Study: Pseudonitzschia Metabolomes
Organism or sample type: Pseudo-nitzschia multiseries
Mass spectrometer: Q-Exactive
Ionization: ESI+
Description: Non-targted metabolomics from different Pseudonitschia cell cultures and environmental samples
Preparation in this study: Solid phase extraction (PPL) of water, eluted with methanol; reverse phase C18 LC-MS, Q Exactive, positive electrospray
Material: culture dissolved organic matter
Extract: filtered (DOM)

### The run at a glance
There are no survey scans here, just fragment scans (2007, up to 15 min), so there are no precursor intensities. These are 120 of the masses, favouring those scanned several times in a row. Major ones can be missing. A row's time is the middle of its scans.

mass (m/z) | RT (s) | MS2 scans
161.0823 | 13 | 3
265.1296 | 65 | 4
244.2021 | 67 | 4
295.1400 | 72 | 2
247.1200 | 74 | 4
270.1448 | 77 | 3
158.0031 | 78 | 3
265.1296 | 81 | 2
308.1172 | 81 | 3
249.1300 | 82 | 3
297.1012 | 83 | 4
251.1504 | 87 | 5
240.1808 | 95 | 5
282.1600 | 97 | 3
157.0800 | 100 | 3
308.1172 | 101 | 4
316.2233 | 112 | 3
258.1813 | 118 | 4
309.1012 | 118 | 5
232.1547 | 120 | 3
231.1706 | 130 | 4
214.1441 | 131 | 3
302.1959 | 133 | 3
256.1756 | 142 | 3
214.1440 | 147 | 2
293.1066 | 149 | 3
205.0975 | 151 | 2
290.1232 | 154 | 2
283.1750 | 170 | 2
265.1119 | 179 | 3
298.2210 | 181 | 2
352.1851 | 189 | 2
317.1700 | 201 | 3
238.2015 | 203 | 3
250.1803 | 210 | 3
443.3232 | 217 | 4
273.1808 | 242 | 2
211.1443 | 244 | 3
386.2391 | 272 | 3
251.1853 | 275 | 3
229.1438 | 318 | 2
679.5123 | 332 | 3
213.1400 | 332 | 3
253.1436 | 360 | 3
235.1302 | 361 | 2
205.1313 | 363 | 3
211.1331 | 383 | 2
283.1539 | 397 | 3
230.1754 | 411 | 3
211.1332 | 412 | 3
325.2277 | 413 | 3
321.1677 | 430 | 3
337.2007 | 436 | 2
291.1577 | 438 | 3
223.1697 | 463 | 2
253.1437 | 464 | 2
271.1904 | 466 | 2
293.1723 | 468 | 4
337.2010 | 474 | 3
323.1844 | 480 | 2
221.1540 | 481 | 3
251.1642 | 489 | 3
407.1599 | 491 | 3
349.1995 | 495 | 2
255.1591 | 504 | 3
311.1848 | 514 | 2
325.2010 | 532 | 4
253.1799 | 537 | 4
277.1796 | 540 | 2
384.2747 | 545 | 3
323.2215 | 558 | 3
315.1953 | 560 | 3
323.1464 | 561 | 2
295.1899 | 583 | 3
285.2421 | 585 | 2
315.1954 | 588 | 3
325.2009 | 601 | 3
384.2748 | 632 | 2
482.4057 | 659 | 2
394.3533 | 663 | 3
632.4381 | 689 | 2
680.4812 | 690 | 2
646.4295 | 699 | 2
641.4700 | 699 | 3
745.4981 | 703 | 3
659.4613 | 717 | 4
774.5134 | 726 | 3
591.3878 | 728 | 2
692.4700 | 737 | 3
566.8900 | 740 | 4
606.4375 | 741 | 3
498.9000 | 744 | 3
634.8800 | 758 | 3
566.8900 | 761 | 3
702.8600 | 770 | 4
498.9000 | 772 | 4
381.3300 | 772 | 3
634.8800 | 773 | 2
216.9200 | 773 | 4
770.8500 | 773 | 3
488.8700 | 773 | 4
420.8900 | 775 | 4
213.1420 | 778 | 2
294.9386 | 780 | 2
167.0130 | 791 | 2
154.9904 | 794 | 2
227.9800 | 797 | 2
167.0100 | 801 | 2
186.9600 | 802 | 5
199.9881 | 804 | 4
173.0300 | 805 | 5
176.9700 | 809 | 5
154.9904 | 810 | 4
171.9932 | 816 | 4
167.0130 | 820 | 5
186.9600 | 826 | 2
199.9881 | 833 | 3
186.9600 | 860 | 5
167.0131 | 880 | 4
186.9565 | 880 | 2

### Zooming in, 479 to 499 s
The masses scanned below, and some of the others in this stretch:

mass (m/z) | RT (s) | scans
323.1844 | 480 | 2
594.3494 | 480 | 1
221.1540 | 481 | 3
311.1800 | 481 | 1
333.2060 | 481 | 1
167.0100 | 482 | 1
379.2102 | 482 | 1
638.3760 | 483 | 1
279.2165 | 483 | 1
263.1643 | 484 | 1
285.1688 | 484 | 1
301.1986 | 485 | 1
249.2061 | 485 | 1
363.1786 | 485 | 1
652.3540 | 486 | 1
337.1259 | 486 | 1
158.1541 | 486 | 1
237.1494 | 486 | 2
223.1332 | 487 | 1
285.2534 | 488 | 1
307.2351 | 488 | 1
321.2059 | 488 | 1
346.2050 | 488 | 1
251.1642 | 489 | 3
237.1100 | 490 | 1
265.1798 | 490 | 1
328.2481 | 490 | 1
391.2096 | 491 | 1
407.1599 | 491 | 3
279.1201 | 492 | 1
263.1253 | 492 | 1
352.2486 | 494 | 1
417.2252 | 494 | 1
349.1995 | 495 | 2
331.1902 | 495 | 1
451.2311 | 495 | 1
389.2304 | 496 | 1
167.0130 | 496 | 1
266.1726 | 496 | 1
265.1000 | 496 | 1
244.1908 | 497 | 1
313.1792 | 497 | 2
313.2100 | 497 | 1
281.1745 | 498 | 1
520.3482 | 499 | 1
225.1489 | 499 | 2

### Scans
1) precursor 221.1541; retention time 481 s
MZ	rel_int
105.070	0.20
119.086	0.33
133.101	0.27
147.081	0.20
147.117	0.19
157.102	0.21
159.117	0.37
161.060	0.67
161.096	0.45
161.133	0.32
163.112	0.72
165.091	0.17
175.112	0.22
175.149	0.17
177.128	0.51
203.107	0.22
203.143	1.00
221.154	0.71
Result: Ion formula C14H21O2+; adduct and structure open.
Assigned peaks:
  221.154 C14H21O2+ precursor
  203.143 C14H19O+ (loss of H2O)
  177.128 C12H17O+ (loss of C2H4O)
  175.149 C13H19+ (loss of CH2O2)
  175.112 C12H15O+ (loss of C2H6O)
  165.091 C10H13O2+ (loss of C4H8)
  163.112 C11H15O+ (loss of C3H6O)
  161.133 C12H17+ (loss of C2H4O2)
  161.096 C11H13O+ (loss of C3H8O)
  159.117 C12H15+ (loss of C2H6O2)
  157.102 C12H13+
  147.117 C11H15+ (loss of C3H6O2)
  147.081 C10H11O+ (loss of C4H10O)
  133.101 C10H13+ (loss of C4H8O2)
  119.086 C9H11+ (loss of C5H10O2)
  105.070 C8H9+ (loss of C6H12O2)

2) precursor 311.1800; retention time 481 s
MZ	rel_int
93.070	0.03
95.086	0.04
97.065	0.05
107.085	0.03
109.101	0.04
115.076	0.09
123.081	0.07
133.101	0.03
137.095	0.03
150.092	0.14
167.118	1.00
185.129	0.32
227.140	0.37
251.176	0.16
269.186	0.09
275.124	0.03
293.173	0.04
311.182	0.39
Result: Low-mass fragments fit 167.118 C9H15N2O+, 150.092 C9H12NO+, 123.081 C8H11O+, 115.076 C6H11O2+, 97.065 C6H9O+. No confident formula. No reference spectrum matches.

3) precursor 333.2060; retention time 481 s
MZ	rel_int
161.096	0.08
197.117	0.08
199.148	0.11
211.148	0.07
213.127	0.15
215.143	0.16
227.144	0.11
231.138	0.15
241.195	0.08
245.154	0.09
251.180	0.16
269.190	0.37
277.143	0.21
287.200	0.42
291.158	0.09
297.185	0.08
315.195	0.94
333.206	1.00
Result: Ion formula C20H29O4+; adduct and structure open.
Assigned peaks:
  333.206 C20H29O4+ precursor
  315.195 C20H27O3+ (loss of H2O)
  297.185 C20H25O2+ (loss of 2 H2O)
  291.158 C17H23O4+ (loss of C3H6)
  287.200 C19H27O2+ (loss of CH2O2)
  277.143 C16H21O4+ (loss of C4H8)
  269.190 C19H25O+ (loss of CH2O2 + H2O)
  251.180 C19H23+
  245.154 C16H21O2+ (loss of C4H8O2)
  241.195 C18H25+ (loss of C2H4O4)
  231.138 C15H19O2+ (loss of C5H10O2)
  227.144 C16H19O+ (loss of C4H10O3)
  215.143 C15H19O+ (loss of C5H10O3)
  213.127 C15H17O+ (loss of C5H12O3)
  211.148 C16H19+ (loss of C4H10O4)
  199.148 C15H19+ (loss of C5H10O4)
  197.117 C11H17O3+ (loss of C9H12O)
  161.096 C11H13O+ (loss of C9H16O3)

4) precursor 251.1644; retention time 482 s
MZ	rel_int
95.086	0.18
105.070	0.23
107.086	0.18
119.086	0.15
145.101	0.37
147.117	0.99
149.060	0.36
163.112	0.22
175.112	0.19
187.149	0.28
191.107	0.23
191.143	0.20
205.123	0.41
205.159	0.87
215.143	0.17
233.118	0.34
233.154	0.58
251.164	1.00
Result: Ion formula C15H23O3+; adduct and structure open.
Assigned peaks:
  251.164 C15H23O3+ precursor
  233.154 C15H21O2+ (loss of H2O)
  215.143 C15H19O+ (loss of 2 H2O)
  205.159 C14H21O+ (loss of CH2O2)
  205.123 C13H17O2+ (loss of C2H6O)
  191.143 C13H19O+ (loss of C2H4O2)
  191.107 C12H15O2+ (loss of C3H8O)
  187.149 C14H19+ (loss of CH2O2 + H2O)
  175.112 C12H15O+ (loss of C3H8O2)
  163.112 C11H15O+ (loss of C4H8O2)
  149.060 C9H9O2+ (loss of C6H14O)
  147.117 C11H15+ (loss of C4H8O3)
  145.101 C11H13+ (loss of C4H10O3)
  119.086 C9H11+ (loss of C6H12O3)
  107.086 C8H11+ (loss of C7H12O3)
  105.070 C8H9+ (loss of C7H14O3)
  95.086 C7H11+ (loss of C8H12O3)

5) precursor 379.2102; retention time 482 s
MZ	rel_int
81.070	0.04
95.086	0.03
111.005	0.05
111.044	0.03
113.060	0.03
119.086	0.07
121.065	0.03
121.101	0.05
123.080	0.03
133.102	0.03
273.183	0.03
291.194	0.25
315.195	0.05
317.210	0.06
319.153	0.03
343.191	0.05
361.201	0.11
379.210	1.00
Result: C19H32NaO6+; most likely C19H32O6 as [M+Na]+. No structure assigned.
Assigned peaks:
  379.210 C19H32NaO6+ precursor
  319.153 C16H24NaO5+ (loss of C3H8O)
  317.210 C18H30NaO3+ (loss of CH2O3)
  291.194 C16H28NaO3+ (loss of C3H4O3)
  273.183 C16H26NaO2+ (loss of C3H6O4)
  133.102 C10H13+
  123.080 C8H11O+
  121.101 C9H13+
  121.065 C8H9O+
  119.086 C9H11+
  113.060 C6H9O2+
  111.044 C6H7O2+
  111.005 C3H4NaO3+
  95.086 C7H11+
  81.070 C6H9+

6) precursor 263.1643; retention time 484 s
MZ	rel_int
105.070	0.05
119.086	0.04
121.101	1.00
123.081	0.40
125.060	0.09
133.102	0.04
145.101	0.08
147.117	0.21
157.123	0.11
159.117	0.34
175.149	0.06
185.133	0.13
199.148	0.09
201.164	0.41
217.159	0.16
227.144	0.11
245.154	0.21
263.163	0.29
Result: Ion formula C16H23O3+; adduct and structure open.
Assigned peaks:
  263.163 C16H23O3+ precursor
  245.154 C16H21O2+ (loss of H2O)
  227.144 C16H19O+ (loss of 2 H2O)
  217.159 C15H21O+ (loss of CH2O2)
  201.164 C15H21+ (loss of CH2O3)
  199.148 C15H19+ (loss of CH2O2 + H2O)
  185.133 C14H17+ (loss of C2H6O3)
  175.149 C13H19+ (loss of C3H4O3)
  159.117 C12H15+ (loss of C4H8O3)
  157.123 C9H17O2+ (loss of C7H6O)
  147.117 C11H15+ (loss of C5H8O3)
  145.101 C11H13+ (loss of C5H10O3)
  133.102 C10H13+ (loss of C6H10O3)
  125.060 C7H9O2+ (loss of C9H14O)
  123.081 C8H11O+ (loss of C8H12O2)
  121.101 C9H13+ (loss of C7H10O3)
  105.070 C8H9+ (loss of C8H14O3)

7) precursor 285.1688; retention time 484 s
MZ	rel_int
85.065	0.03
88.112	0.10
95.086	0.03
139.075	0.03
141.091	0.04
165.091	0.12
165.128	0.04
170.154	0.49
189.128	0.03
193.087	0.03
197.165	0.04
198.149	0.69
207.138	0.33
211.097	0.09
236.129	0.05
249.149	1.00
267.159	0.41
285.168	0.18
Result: Ion formula C15H25O5+; adduct and structure open. This ion alone may not settle the call.
Assigned peaks:
  285.168 C15H25O5+ precursor
  267.159 C15H23O4+ (loss of H2O)
  249.149 C15H21O3+ (loss of 2 H2O)
  211.097 C11H15O4+ (loss of C4H10O)
  207.138 C13H19O2+ (loss of C2H6O3)
  165.128 C11H17O+ (loss of C4H8O4)
  165.091 C10H13O2+ (loss of C5H12O3)

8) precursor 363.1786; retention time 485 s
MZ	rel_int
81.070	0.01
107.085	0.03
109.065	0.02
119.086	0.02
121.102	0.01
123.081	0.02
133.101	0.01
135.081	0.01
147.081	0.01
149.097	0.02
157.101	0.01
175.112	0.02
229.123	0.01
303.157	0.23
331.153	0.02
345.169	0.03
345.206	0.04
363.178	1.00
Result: Best ion formula, uncertain: C18H28NaO6+.
Assigned peaks:
  363.178 C18H28NaO6+ precursor
  345.169 C18H26NaO5+ (loss of H2O)
  303.157 C16H24NaO4+ (loss of C2H4O2)
  229.123 C15H17O2+
  175.112 C12H15O+ (loss of C6H13NaO5)
  157.101 C12H13+
  149.097 C10H13O+
  147.081 C10H11O+
  135.081 C9H11O+
  133.101 C10H13+
  123.081 C8H11O+
  121.102 C9H13+
  119.086 C9H11+
  109.065 C7H9O+
  107.085 C8H11+
  81.070 C6H9+

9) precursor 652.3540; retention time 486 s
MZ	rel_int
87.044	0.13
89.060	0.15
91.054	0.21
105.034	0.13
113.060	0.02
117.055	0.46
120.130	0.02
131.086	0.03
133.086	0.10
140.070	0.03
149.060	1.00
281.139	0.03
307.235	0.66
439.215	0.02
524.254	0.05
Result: Ion formula C30H54NO14+; adduct and structure open.
Assigned peaks:
  149.060 C9H9O2+
  133.086 C6H13O3+
  117.055 C5H9O3+
  105.034 C7H5O+
  91.054 C7H7+
  89.060 C4H9O2+
  87.044 C4H7O2+

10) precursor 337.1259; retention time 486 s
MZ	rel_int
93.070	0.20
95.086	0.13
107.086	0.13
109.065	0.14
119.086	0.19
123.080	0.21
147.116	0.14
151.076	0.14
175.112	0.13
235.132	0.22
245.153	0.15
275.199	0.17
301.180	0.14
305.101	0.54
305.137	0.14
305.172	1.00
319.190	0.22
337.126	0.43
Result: Best ion formula, uncertain: C15H22NaO7+.
Assigned peaks:
  337.126 C15H22NaO7+ precursor
  305.101 C14H18NaO6+ (loss of CH4O)
  175.112 C12H15O+ (loss of C3H7NaO6)
  151.076 C9H11O2+ (loss of C6H11NaO5)
  147.116 C11H15+ (loss of C4H7NaO7)
  123.080 C8H11O+
  119.086 C9H11+
  109.065 C7H9O+
  107.086 C8H11+
  95.086 C7H11+
  93.070 C7H9+

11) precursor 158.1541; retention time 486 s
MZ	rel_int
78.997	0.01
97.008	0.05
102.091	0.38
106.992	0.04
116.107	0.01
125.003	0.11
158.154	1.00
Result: C9H20NO+; most likely C9H19NO as [M+H]+. No structure assigned.
Assigned peaks:
  158.154 C9H20NO+ precursor
  102.091 C5H12NO+ (loss of C4H8)

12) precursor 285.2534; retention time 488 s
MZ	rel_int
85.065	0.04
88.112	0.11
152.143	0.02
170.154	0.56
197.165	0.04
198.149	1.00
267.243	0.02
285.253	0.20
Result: Tentatively N,N'-dipentylhexanediamide, CCCCCNC(=O)CCCCC(=O)NCCCCC (C16H32N2O2, [M+H]+).
Assigned peaks:
  285.253 C16H33N2O2+ precursor
  198.149 C11H20NO2+ (loss of C5H13N)
  197.165 C11H21N2O+ (loss of C5H12O)
  170.154 C10H20NO+ (loss of C6H13NO)
  88.112 C5H14N+ (loss of C11H19NO2)
Possible structures for C16H32N2O2 [M+H]+ (probability):
  N,N'-dipentylhexanediamide, CCCCCNC(=O)CCCCC(=O)NCCCCC (59%)
  N,N'-bis(3-methylbutyl)hexanediamide, CC(C)CCNC(=O)CCCCC(=O)NCCC(C)C (6%)
  not listed (35%)

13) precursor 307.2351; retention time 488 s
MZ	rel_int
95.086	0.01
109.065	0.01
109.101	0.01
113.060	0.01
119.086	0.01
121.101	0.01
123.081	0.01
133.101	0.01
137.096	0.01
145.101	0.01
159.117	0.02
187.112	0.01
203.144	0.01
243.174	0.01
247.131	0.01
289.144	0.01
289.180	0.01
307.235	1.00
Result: Elutes with scan 12, and together they fit one molecule, C16H32N2O2, as [M+H]+ there and [M+Na]+ here. Tentatively N,N'-dipentylhexanediamide, CCCCCNC(=O)CCCCC(=O)NCCCCC (C16H32N2O2, [M+Na]+). This ion alone may not settle the call.
Assigned peaks:
  307.235 C16H32N2NaO2+ precursor
  159.117 C12H15+
  145.101 C11H13+
  137.096 C9H13O+
  133.101 C10H13+
  123.081 C8H11O+
  121.101 C9H13+
  119.086 C9H11+
  113.060 C6H9O2+ (loss of C10H23N2Na)
  109.101 C8H13+ (loss of C8H19N2NaO2)
  109.065 C7H9O+
  95.086 C7H11+

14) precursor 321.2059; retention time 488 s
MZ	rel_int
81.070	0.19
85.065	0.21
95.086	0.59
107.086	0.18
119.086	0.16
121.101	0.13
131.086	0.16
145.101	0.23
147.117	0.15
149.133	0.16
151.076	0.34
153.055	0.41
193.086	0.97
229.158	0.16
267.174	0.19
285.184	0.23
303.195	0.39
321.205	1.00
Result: Ion formula C19H29O4+; adduct and structure open.
Assigned peaks:
  321.205 C19H29O4+ precursor
  303.195 C19H27O3+ (loss of H2O)
  267.174 C19H23O+ (loss of 3 H2O)
  229.158 C16H21O+ (loss of C3H8O3)
  193.086 C11H13O3+ (loss of C8H16O)
  153.055 C8H9O3+ (loss of C11H20O)
  151.076 C9H11O2+ (loss of C10H18O2)
  149.133 C11H17+ (loss of C8H12O4)
  147.117 C11H15+ (loss of C8H14O4)
  145.101 C11H13+ (loss of C8H16O4)
  131.086 C10H11+ (loss of C9H18O4)
  121.101 C9H13+
  119.086 C9H11+
  107.086 C8H11+
  95.086 C7H11+
  85.065 C5H9O+
  81.070 C6H9+

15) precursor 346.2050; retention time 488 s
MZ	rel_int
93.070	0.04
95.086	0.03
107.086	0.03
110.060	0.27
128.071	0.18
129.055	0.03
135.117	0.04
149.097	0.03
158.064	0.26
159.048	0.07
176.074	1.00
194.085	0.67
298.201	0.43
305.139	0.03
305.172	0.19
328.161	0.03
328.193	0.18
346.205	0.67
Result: Best ion formula, uncertain: C17H32NO4S+.
Assigned peaks:
  346.205 C17H32NO4S+ precursor
  328.193 C17H30NO3S+ (loss of H2O)
  298.201 C16H28NO4+ (loss of CH4S)
  194.085 C7H16NO3S+ (loss of C10H16O)
  176.074 C7H14NO2S+ (loss of C10H18O2)
  159.048 C7H11O2S+ (loss of C10H21NO2)
  158.064 C7H12NOS+ (loss of C10H20O3)
  135.117 C10H15+
  128.071 C6H10NO2+
  110.060 C6H8NO+

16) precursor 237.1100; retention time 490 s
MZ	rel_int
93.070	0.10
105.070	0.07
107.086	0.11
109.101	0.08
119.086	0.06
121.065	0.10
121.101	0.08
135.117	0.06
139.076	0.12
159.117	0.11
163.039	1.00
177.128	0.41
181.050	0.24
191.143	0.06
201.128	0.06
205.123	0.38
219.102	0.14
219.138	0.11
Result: Best ion formula, uncertain: C11H18NaO4+. This spectrum alone may not be enough to confirm it. Much of the strong signal is not assigned to this ion.

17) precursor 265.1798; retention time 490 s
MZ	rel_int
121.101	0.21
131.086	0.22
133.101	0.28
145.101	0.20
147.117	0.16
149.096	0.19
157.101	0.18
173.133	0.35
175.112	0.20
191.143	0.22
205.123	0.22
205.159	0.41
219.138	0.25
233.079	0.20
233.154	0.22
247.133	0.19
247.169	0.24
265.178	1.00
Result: Precursor loses H2O to 247.169, CH4O to 233.154, C2H6O to 219.138, C2H4O2 to 205.159. Low-mass fragments fit 173.133 C13H17+, 149.096 C10H13O+, 147.117 C11H15+, 145.101 C11H13+, 133.101 C10H13+, 131.086 C10H11+, 121.101 C9H13+. No confident formula. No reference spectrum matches.

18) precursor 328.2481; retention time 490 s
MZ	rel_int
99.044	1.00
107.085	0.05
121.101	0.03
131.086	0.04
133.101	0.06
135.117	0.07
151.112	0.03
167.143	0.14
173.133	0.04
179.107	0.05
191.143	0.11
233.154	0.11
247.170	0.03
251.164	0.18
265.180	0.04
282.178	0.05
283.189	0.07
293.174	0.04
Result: Tentative formulas, best first: C18H34NO4+ 0.60. Assuming C18H34NO4+: fragment formulas: 251.164 C15H23O3+, 233.154 C15H21O2+, 179.107 C11H15O2+, 173.133 C13H17+, 167.143 C11H19O+, 135.117 C10H15+, 133.101 C10H13+, 107.085 C8H11+, 99.044 C5H7O2+. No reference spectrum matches.

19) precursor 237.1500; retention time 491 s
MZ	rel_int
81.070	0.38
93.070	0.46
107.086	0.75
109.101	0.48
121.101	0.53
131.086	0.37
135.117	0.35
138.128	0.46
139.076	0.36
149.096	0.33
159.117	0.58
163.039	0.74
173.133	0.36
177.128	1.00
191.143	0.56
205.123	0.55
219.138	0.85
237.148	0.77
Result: C14H21O3+; most likely C14H20O3 as [M+H]+. No structure assigned.
Assigned peaks:
  237.148 C14H21O3+ precursor
  219.138 C14H19O2+ (loss of H2O)
  205.123 C13H17O2+ (loss of CH4O)
  191.143 C13H19O+ (loss of CH2O2)
  177.128 C12H17O+ (loss of C2H4O2)
  173.133 C13H17+ (loss of CH2O2 + H2O)
  159.117 C12H15+ (loss of C2H6O3)
  149.096 C10H13O+ (loss of C4H8O2)
  139.076 C8H11O2+ (loss of C6H10O)
  135.117 C10H15+ (loss of C4H6O3)
  131.086 C10H11+ (loss of C4H10O3)
  121.101 C9H13+ (loss of C5H8O3)
  109.101 C8H13+ (loss of C6H8O3)
  107.086 C8H11+ (loss of C6H10O3)
  93.070 C7H9+ (loss of C7H12O3)
  81.070 C6H9+ (loss of C8H12O3)
Possible structures for C14H20O3 [M+H]+ (probability):
  CC(=O)C=C(C)C12OOC(C=C1C)CC2(C)C (9%)
  foedanolide, CCCCC1C(=O)C(C)=C(C)C12CCC(=O)O2 (4%)
  not listed (87%)

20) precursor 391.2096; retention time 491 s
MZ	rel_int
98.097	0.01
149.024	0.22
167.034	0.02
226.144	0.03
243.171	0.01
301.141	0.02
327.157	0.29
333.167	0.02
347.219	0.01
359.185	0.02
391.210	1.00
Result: C20H32NaO6+; most likely C20H32O6 as [M+Na]+. No structure assigned.
Assigned peaks:
  391.210 C20H32NaO6+ precursor
  333.167 C17H26NaO5+ (loss of C3H6O)
  301.141 C16H22NaO4+ (loss of C4H10O2)
  167.034 C8H7O4+
  149.024 C8H5O3+

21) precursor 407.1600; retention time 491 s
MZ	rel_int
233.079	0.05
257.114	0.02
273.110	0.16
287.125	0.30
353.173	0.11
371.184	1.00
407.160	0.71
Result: C20H29ClNaO5+; most likely C20H29ClO5 as [M+Na]+. No structure assigned.
Assigned peaks:
  407.160 C20H29ClNaO5+ precursor
  371.184 C20H28NaO5+ (loss of HCl)
  287.125 C15H20NaO4+ (loss of C5H9ClO)
  273.110 C14H18NaO4+ (loss of C6H11ClO)
  233.079 C11H14NaO4+ (loss of C9H15ClO)

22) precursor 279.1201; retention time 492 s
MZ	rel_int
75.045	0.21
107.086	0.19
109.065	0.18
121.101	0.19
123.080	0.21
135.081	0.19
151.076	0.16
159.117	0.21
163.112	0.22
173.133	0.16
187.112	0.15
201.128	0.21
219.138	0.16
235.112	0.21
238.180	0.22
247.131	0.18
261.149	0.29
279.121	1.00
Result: Low-mass fragments fit 163.112 C11H15O+, 135.081 C9H11O+, 123.080 C8H11O+, 121.101 C9H13+, 109.065 C7H9O+, 107.086 C8H11+, 75.045 C3H7O2+. No confident formula. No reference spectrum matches.

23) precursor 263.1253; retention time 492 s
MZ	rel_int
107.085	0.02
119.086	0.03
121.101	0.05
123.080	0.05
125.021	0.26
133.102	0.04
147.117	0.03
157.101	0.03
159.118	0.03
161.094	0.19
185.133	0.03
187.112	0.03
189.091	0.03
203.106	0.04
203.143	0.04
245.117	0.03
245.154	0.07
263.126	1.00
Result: C13H20NaO4+; most likely C13H20O4 as [M+Na]+. No structure assigned.
Assigned peaks:
  263.126 C13H20NaO4+ precursor
  203.106 C13H15O2+
  189.091 C12H13O2+
  187.112 C13H15O+
  161.094 C9H14NaO+ (loss of C4H6O3)
  159.118 C12H15+
  157.101 C12H13+
  147.117 C11H15+ (loss of C2H5NaO4)
  133.102 C10H13+ (loss of C3H7NaO4)
  125.021 C4H6NaO3+ (loss of C9H14O)
  123.080 C8H11O+ (loss of C5H9NaO3)
  121.101 C9H13+ (loss of C4H7NaO4)
  119.086 C9H11+ (loss of C4H9NaO4)
  107.085 C8H11+ (loss of C5H9NaO4)

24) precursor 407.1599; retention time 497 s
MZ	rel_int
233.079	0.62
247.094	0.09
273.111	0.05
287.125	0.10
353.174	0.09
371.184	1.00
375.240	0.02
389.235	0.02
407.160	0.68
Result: C20H29ClNaO5+; most likely C20H29ClO5 as [M+Na]+. No structure assigned.
Assigned peaks:
  407.160 C20H29ClNaO5+ precursor
  371.184 C20H28NaO5+ (loss of HCl)
  287.125 C15H20NaO4+ (loss of C5H9ClO)
  273.111 C14H18NaO4+ (loss of C6H11ClO)
  247.094 C12H16NaO4+ (loss of C8H13ClO)
  233.079 C11H14NaO4+ (loss of C9H15ClO)

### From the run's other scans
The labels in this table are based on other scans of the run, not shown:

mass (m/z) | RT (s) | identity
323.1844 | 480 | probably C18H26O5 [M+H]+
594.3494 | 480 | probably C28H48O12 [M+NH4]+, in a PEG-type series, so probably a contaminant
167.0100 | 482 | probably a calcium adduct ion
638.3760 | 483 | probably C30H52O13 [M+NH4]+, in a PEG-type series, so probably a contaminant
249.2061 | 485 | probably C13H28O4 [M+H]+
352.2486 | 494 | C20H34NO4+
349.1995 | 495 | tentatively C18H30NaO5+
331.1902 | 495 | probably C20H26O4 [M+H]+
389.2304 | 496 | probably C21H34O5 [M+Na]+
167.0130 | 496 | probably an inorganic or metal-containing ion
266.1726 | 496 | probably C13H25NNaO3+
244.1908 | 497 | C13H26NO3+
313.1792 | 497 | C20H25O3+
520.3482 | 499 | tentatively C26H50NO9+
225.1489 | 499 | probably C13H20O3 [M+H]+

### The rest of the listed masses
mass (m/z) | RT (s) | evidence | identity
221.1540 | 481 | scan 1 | C14H21O2+
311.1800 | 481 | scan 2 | no label
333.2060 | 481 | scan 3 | C20H29O4+
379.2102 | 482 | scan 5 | probably C19H32O6 [M+Na]+
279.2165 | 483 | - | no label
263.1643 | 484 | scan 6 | C16H23O3+
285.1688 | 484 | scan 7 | probably C15H25O5+
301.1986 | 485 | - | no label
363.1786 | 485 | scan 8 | tentatively C18H28NaO6+
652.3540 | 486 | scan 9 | C30H54NO14+
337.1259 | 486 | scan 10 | tentatively C15H22NaO7+
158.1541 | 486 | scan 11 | probably C9H19NO [M+H]+
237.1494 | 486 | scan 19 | probably C14H20O3 [M+H]+
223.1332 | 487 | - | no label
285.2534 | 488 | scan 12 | tentatively N,N'-dipentylhexanediamide, C16H32N2O2 [M+H]+, usually a lab contaminant
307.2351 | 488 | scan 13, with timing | probably [M+Na]+ of the molecule that gives 285.2534 (tentatively N,N'-dipentylhexanediamide), usually a lab contaminant
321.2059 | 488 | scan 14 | C19H29O4+
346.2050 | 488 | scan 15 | tentatively C17H32NO4S+
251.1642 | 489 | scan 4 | C15H23O3+
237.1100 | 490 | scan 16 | tentatively C11H18NaO4+ (the spectrum may be mixed)
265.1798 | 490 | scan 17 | no label
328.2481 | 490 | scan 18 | no label
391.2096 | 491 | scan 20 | probably C20H32O6 [M+Na]+
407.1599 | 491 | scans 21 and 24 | probably C20H29ClO5 [M+Na]+
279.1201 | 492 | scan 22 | no label
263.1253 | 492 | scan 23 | probably C13H20O4 [M+Na]+
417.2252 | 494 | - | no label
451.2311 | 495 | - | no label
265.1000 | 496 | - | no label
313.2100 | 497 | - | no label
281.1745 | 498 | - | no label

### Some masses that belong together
- At 488 s, 2 masses probably come from one molecule, tentatively N,N'-dipentylhexanediamide (C16H32N2O2), usually a lab contaminant: 285.2534 [M+H]+ and 307.2351 [M+Na]+.